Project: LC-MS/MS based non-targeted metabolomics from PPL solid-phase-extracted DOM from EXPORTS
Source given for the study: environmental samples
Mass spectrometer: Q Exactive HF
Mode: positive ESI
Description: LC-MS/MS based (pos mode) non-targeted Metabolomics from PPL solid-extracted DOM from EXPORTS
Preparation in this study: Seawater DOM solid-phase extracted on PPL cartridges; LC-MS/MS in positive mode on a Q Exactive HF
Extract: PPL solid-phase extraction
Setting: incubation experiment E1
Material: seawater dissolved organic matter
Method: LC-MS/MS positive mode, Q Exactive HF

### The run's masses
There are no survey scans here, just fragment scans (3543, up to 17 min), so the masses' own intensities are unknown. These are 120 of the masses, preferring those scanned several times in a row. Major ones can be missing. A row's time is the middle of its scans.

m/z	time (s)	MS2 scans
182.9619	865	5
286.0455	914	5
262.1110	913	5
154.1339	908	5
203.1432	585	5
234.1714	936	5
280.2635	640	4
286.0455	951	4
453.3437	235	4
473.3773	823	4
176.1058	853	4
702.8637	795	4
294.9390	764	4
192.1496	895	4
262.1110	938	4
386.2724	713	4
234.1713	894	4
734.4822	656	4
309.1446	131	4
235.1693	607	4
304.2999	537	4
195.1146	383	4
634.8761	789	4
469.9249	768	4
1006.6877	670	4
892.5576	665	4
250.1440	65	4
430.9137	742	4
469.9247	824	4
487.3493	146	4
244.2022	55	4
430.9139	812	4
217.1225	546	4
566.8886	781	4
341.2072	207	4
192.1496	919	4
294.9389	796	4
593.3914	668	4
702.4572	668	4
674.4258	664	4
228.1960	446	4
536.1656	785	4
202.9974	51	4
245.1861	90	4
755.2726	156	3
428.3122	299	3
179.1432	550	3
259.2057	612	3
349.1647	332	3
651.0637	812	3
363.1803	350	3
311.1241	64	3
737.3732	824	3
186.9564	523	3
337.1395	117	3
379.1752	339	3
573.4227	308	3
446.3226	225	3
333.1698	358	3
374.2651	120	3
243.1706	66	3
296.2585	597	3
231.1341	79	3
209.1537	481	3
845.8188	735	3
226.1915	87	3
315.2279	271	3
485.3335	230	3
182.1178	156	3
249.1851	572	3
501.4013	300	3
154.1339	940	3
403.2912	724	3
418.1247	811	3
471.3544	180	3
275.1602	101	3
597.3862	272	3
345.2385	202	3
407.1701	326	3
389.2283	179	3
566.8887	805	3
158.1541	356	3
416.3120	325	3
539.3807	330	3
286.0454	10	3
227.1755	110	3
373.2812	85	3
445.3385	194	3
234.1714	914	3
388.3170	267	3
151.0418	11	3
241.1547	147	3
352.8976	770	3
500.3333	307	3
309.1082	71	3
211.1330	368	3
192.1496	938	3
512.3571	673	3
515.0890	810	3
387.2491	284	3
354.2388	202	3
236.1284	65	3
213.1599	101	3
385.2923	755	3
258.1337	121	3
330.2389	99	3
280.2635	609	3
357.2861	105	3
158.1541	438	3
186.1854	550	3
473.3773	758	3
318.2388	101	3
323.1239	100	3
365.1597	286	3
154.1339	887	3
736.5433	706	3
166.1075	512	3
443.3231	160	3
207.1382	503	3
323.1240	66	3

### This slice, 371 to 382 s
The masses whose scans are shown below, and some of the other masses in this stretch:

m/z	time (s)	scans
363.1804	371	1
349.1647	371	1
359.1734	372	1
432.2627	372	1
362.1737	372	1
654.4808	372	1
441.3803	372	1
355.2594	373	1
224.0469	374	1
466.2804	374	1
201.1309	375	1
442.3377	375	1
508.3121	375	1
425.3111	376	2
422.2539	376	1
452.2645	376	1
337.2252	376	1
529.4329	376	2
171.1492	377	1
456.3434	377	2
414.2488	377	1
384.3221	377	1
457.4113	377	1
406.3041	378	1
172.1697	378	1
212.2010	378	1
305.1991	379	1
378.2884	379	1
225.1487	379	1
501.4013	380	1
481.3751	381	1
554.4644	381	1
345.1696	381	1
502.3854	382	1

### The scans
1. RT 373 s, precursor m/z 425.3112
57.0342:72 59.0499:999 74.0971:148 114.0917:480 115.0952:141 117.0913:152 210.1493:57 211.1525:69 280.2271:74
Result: Likely PPG (7), CC(O)COC(C)COC(C)COC(C)COC(C)COC(C)COC(C)CO or a close isomer (C21H44O8, [M+H]+). Class: Organooxygen compounds.
Structure candidates for C21H44O8 [M+H]+, most likely first: PPG (7), CC(O)COC(C)COC(C)COC(C)COC(C)COC(C)COC(C)CO: 0.48; other: 0.52
Peaks: m/z 57.0342 C3H5O+; m/z 59.0499 C3H7O+; m/z 117.0913 C6H13O2+

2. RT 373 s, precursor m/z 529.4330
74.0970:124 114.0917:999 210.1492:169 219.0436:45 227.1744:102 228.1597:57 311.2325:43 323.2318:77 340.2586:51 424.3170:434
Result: Small ions: 114.0917 C6H12NO+, 74.0970 C4H12N+.

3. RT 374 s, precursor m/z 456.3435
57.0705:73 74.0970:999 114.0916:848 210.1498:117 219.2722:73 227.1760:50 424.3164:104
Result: C24H46N3O5+; most likely C24H45N3O5 as [M+H]+. No structure assigned. Class: Fatty Acyls.
Peaks: m/z 57.0705 C4H9+; m/z 74.0970 C4H12N+; m/z 114.0916 C6H12NO+; m/z 210.1498 C12H20NO2+; m/z 227.1760 C12H23N2O2+

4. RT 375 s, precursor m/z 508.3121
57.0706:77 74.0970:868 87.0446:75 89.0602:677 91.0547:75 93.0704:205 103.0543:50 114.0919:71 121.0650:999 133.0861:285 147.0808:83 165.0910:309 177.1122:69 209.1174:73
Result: Composition C24H46NO10+; not identified further. Class: Phenol ethers.
Peaks: m/z 57.0706 C4H9+; m/z 87.0446 C4H7O2+; m/z 89.0602 C4H9O2+; m/z 91.0547 C7H7+; m/z 93.0704 C7H9+; m/z 103.0543 C8H7+; m/z 121.0650 C8H9O+; m/z 133.0861 C6H13O3+; m/z 147.0808 C10H11O+; m/z 165.0910 C10H13O2+; m/z 177.1122 C8H17O4+; m/z 209.1174 C12H17O3+

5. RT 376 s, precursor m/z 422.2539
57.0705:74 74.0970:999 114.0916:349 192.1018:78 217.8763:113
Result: Candidate ion formulas, none certain: C23H36NO6+ 0.79. Assuming C23H36NO6+: peaks explained: 192.1018 C11H14NO2+, 57.0705 C4H9+.

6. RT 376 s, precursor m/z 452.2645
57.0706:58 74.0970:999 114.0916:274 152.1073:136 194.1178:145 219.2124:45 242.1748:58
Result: Small ions: 152.1073 C9H14NO+, 114.0916 C6H12NO+, 74.0970 C4H12N+.

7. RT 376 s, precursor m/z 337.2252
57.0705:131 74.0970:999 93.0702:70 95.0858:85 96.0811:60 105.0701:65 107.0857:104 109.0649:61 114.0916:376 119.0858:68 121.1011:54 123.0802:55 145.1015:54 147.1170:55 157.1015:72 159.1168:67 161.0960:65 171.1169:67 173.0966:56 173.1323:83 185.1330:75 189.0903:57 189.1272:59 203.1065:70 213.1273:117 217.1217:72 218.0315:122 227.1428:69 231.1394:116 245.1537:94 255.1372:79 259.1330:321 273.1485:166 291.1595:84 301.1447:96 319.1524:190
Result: Small ions: 171.1169 C13H15+, 157.1015 C12H13+, 147.1170 C11H15+, 145.1015 C11H13+, 119.0858 C9H11+, 114.0916 C6H12NO+, 109.0649 C7H9O+, 107.0857 C8H11+, 105.0701 C8H9+, 96.0811 C6H10N+, 95.0858 C7H11+, 93.0702 C7H9+, 74.0970 C4H12N+, 57.0705 C4H9+.

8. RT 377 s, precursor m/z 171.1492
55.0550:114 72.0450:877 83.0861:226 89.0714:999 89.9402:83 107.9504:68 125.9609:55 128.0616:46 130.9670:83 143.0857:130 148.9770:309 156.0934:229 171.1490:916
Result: [M+H]+ of C9H18N2O; best candidate, uncertain: 3-Cyclohexyl-1,1-dimethylurea, CN(C)C(=O)NC1CCCCC1.
Structure candidates for C9H18N2O [M+H]+, most likely first: 3-Cyclohexyl-1,1-dimethylurea, CN(C)C(=O)NC1CCCCC1: 0.55; other: 0.45
Peaks: m/z 55.0550 C4H7+; m/z 72.0450 C3H6NO+ (loss of C6H13N); m/z 83.0861 C6H11+ (loss of C3H8N2O); m/z 89.0714 C3H9N2O+ (loss of C6H10); m/z 171.1490 C9H19N2O+ (precursor)

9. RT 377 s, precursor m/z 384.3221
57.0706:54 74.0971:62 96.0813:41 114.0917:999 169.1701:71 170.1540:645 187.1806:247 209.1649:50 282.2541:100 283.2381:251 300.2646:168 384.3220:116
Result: C21H42N3O3+; most likely C21H41N3O3 as [M+H]+. No structure assigned. Class: Fatty Acyls.
Peaks: m/z 57.0706 C4H9+; m/z 74.0971 C4H12N+; m/z 96.0813 C6H10N+; m/z 114.0917 C6H12NO+; m/z 169.1701 C10H21N2+; m/z 170.1540 C10H20NO+; m/z 187.1806 C10H23N2O+; m/z 209.1649 C12H21N2O+; m/z 282.2541 C16H32N3O+; m/z 283.2381 C16H31N2O2+; m/z 384.3220 C21H42N3O3+ (precursor)

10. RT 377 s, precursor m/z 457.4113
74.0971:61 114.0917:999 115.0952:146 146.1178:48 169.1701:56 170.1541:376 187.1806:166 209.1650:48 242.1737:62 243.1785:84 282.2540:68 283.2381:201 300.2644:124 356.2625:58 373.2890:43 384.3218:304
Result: Small ions: 170.1541 C10H20NO+, 169.1701 C10H21N2+, 114.0917 C6H12NO+, 74.0971 C4H12N+.

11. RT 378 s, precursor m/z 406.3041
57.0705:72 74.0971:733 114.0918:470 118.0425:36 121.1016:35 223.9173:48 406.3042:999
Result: Elutes with scan 9, and the two masses fit one molecule, C21H41N3O3, as [M+H]+ there and [M+Na]+ here. The ion is then C21H41N3NaO3+.
Peaks: m/z 57.0705 C4H9+; m/z 74.0971 C4H12N+; m/z 114.0918 C6H12NO+; m/z 121.1016 C9H13+; m/z 406.3042 C21H41N3NaO3+ (precursor)

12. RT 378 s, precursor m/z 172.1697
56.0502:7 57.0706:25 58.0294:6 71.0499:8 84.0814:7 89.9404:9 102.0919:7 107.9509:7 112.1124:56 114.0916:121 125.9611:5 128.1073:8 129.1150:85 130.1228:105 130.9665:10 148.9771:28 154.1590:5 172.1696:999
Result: [M+H]+ of C10H21NO; best candidate, uncertain: WS-23, CNC(=O)C(C)(C(C)C)C(C)C.
Structure candidates for C10H21NO [M+H]+, most likely first: WS-23, CNC(=O)C(C)(C(C)C)C(C)C: 0.54; other: 0.46
Peaks: m/z 56.0502 C3H6N+; m/z 57.0706 C4H9+; m/z 58.0294 C2H4NO+; m/z 71.0499 C4H7O+; m/z 84.0814 C5H10N+ (loss of C5H12O); m/z 102.0919 C5H12NO+ (loss of C5H10); m/z 112.1124 C7H14N+ (loss of C3H8O); m/z 114.0916 C6H12NO+ (loss of C4H10); m/z 128.1073 C7H14NO+ (loss of C3H8); m/z 130.1228 C7H16NO+ (loss of C3H6); m/z 154.1590 C10H20N+ (loss of H2O); m/z 172.1696 C10H22NO+ (precursor)

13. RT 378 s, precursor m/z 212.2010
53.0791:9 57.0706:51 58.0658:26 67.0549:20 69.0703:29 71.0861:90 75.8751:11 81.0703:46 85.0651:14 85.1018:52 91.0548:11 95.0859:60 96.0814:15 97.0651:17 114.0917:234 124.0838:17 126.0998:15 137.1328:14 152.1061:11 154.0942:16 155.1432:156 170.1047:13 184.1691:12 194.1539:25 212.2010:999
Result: Likely N-cyclopropyldecanamide, CCCCCCCCCC(=O)NC1CC1 (C13H25NO, [M+H]+).
Structure candidates for C13H25NO [M+H]+, most likely first: N-cyclopropyldecanamide, CCCCCCCCCC(=O)NC1CC1: 0.74; other: 0.26
Peaks: m/z 57.0706 C4H9+ from *CCCC; m/z 58.0658 C3H8N+; m/z 67.0549 C5H7+; m/z 69.0703 C5H9+; m/z 71.0861 C5H11+ from *CCCCC; m/z 81.0703 C6H9+; m/z 85.0651 C5H9O+; m/z 85.1018 C6H13+ from *CCCCCC; m/z 91.0548 C7H7+; m/z 95.0859 C7H11+; m/z 96.0814 C6H10N+; m/z 97.0651 C6H9O+; m/z 114.0917 C6H12NO+ from *CCC(=O)NC1CC1; m/z 137.1328 C10H17+ (loss of C3H9NO); m/z 155.1432 C10H19O+ from *C(=O)CCCCCCCCC; m/z 212.2010 C13H26NO+ (precursor)

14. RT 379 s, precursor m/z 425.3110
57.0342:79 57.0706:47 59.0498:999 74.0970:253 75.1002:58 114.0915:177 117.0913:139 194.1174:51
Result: Likely PPG (7), CC(O)COC(C)COC(C)COC(C)COC(C)COC(C)COC(C)CO or a close isomer (C21H44O8, [M+H]+). Class: Organooxygen compounds.
Structure candidates for C21H44O8 [M+H]+, most likely first: PPG (7), CC(O)COC(C)COC(C)COC(C)COC(C)COC(C)COC(C)CO: 0.47; other: 0.53
Peaks: m/z 57.0342 C3H5O+; m/z 57.0706 C4H9+; m/z 59.0498 C3H7O+; m/z 117.0913 C6H13O2+

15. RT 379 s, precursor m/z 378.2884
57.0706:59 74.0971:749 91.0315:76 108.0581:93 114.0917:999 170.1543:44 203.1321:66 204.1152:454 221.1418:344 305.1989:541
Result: Small ions: 114.0917 C6H12NO+, 74.0971 C4H12N+.

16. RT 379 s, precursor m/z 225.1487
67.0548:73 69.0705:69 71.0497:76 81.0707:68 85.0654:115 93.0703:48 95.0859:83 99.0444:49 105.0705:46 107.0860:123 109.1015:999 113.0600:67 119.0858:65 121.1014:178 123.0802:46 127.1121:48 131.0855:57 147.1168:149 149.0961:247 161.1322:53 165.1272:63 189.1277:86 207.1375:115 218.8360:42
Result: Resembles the [M+H-H2O]+ spectrum of 3-hydroxy-4-decenoic acid (CCCCCC=CC(O)CC(=O)O, m/z 169.1223); the precursor differs by +C3H4O. That gives C13H21O3+. The scaffold is a hypothesis.
Peaks: m/z 67.0548 C5H7+; m/z 69.0705 C5H9+; m/z 71.0497 C4H7O+; m/z 81.0707 C6H9+; m/z 85.0654 C5H9O+; m/z 93.0703 C7H9+; m/z 95.0859 C7H11+; m/z 99.0444 C5H7O2+; m/z 105.0705 C8H9+; m/z 107.0860 C8H11+; m/z 109.1015 C8H13+; m/z 113.0600 C6H9O2+; m/z 123.0802 C8H11O+; m/z 131.0855 C10H11+; m/z 149.0961 C10H13O+ (loss of C3H8O2); m/z 165.1272 C11H17O+ (loss of C2H4O2); m/z 189.1277 C13H17O+ (loss of 2 H2O)

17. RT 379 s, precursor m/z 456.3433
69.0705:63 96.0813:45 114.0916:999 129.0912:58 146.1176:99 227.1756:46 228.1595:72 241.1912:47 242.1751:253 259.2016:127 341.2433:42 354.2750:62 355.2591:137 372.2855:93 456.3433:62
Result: C24H46N3O5+; most likely C24H45N3O5 as [M+H]+. No structure assigned. Class: Fatty Acyls.
Peaks: m/z 69.0705 C5H9+; m/z 96.0813 C6H10N+; m/z 114.0916 C6H12NO+; m/z 129.0912 C7H13O2+; m/z 146.1176 C7H16NO2+; m/z 227.1756 C12H23N2O2+; m/z 228.1595 C12H22NO3+; m/z 241.1912 C13H25N2O2+; m/z 242.1751 C13H24NO3+; m/z 259.2016 C13H27N2O3+; m/z 456.3433 C24H46N3O5+ (precursor)

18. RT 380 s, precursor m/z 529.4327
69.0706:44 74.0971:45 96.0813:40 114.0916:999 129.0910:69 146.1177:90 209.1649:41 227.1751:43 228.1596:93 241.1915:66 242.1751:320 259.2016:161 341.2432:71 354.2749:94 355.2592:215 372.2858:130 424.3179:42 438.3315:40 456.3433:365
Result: Small ions: 146.1177 C7H16NO2+, 129.0910 C7H13O2+, 114.0916 C6H12NO+.

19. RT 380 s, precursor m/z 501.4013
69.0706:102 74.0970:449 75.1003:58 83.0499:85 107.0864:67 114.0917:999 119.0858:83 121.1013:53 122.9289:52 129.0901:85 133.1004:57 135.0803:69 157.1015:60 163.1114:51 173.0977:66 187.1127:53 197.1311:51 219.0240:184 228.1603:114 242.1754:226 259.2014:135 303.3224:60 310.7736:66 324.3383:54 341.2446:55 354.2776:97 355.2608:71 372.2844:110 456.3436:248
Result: Small ions: 157.1015 C12H13+, 121.1013 C9H13+, 119.0858 C9H11+, 114.0917 C6H12NO+, 74.0970 C4H12N+, 69.0706 C5H9+. Candidate ion formulas, none certain: C26H53N4O5+ 0.12.

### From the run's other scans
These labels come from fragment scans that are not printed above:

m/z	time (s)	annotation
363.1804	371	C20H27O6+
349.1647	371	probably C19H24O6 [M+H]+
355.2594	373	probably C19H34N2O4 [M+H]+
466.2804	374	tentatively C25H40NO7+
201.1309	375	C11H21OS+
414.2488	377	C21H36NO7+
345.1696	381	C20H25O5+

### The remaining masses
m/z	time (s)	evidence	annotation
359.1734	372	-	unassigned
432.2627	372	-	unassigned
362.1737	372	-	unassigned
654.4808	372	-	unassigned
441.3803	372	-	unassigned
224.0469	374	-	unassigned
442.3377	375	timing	probably [M+NH4]+ of the molecule that gives 425.3111 (likely PPG (7) or an isomer), usually a lab contaminant
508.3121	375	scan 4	C24H46NO10+
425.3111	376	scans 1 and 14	likely PPG (7) or an isomer, C21H44O8 [M+H]+, usually a lab contaminant
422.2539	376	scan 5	unassigned
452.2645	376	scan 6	unassigned
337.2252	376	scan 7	unassigned
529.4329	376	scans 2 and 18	unassigned
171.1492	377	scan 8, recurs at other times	tentatively 3-Cyclohexyl-1,1-dimethylurea, C9H18N2O [M+H]+ (perhaps background, or a peak's tail)
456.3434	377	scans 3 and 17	probably C24H45N3O5 [M+H]+
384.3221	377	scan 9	probably C21H41N3O3 [M+H]+
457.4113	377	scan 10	unassigned
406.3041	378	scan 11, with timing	probably [M+Na]+ of the molecule that gives 384.3221 (C21H41N3O3)
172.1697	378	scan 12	tentatively WS-23, C10H21NO [M+H]+, usually a lab contaminant
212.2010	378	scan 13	likely N-cyclopropyldecanamide, C13H25NO [M+H]+
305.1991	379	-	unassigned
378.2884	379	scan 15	unassigned
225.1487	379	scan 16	C13H21O3+
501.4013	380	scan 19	unassigned
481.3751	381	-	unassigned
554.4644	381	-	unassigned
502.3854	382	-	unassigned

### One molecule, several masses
- At 376 s, 2 masses probably come from one molecule, likely PPG (7) or an isomer (C21H44O8), usually a lab contaminant: 425.3111 [M+H]+ and 442.3377 [M+NH4]+.
- At 377 s, 2 masses probably come from one molecule, C21H41N3O3: 384.3221 [M+H]+ and 406.3041 [M+Na]+.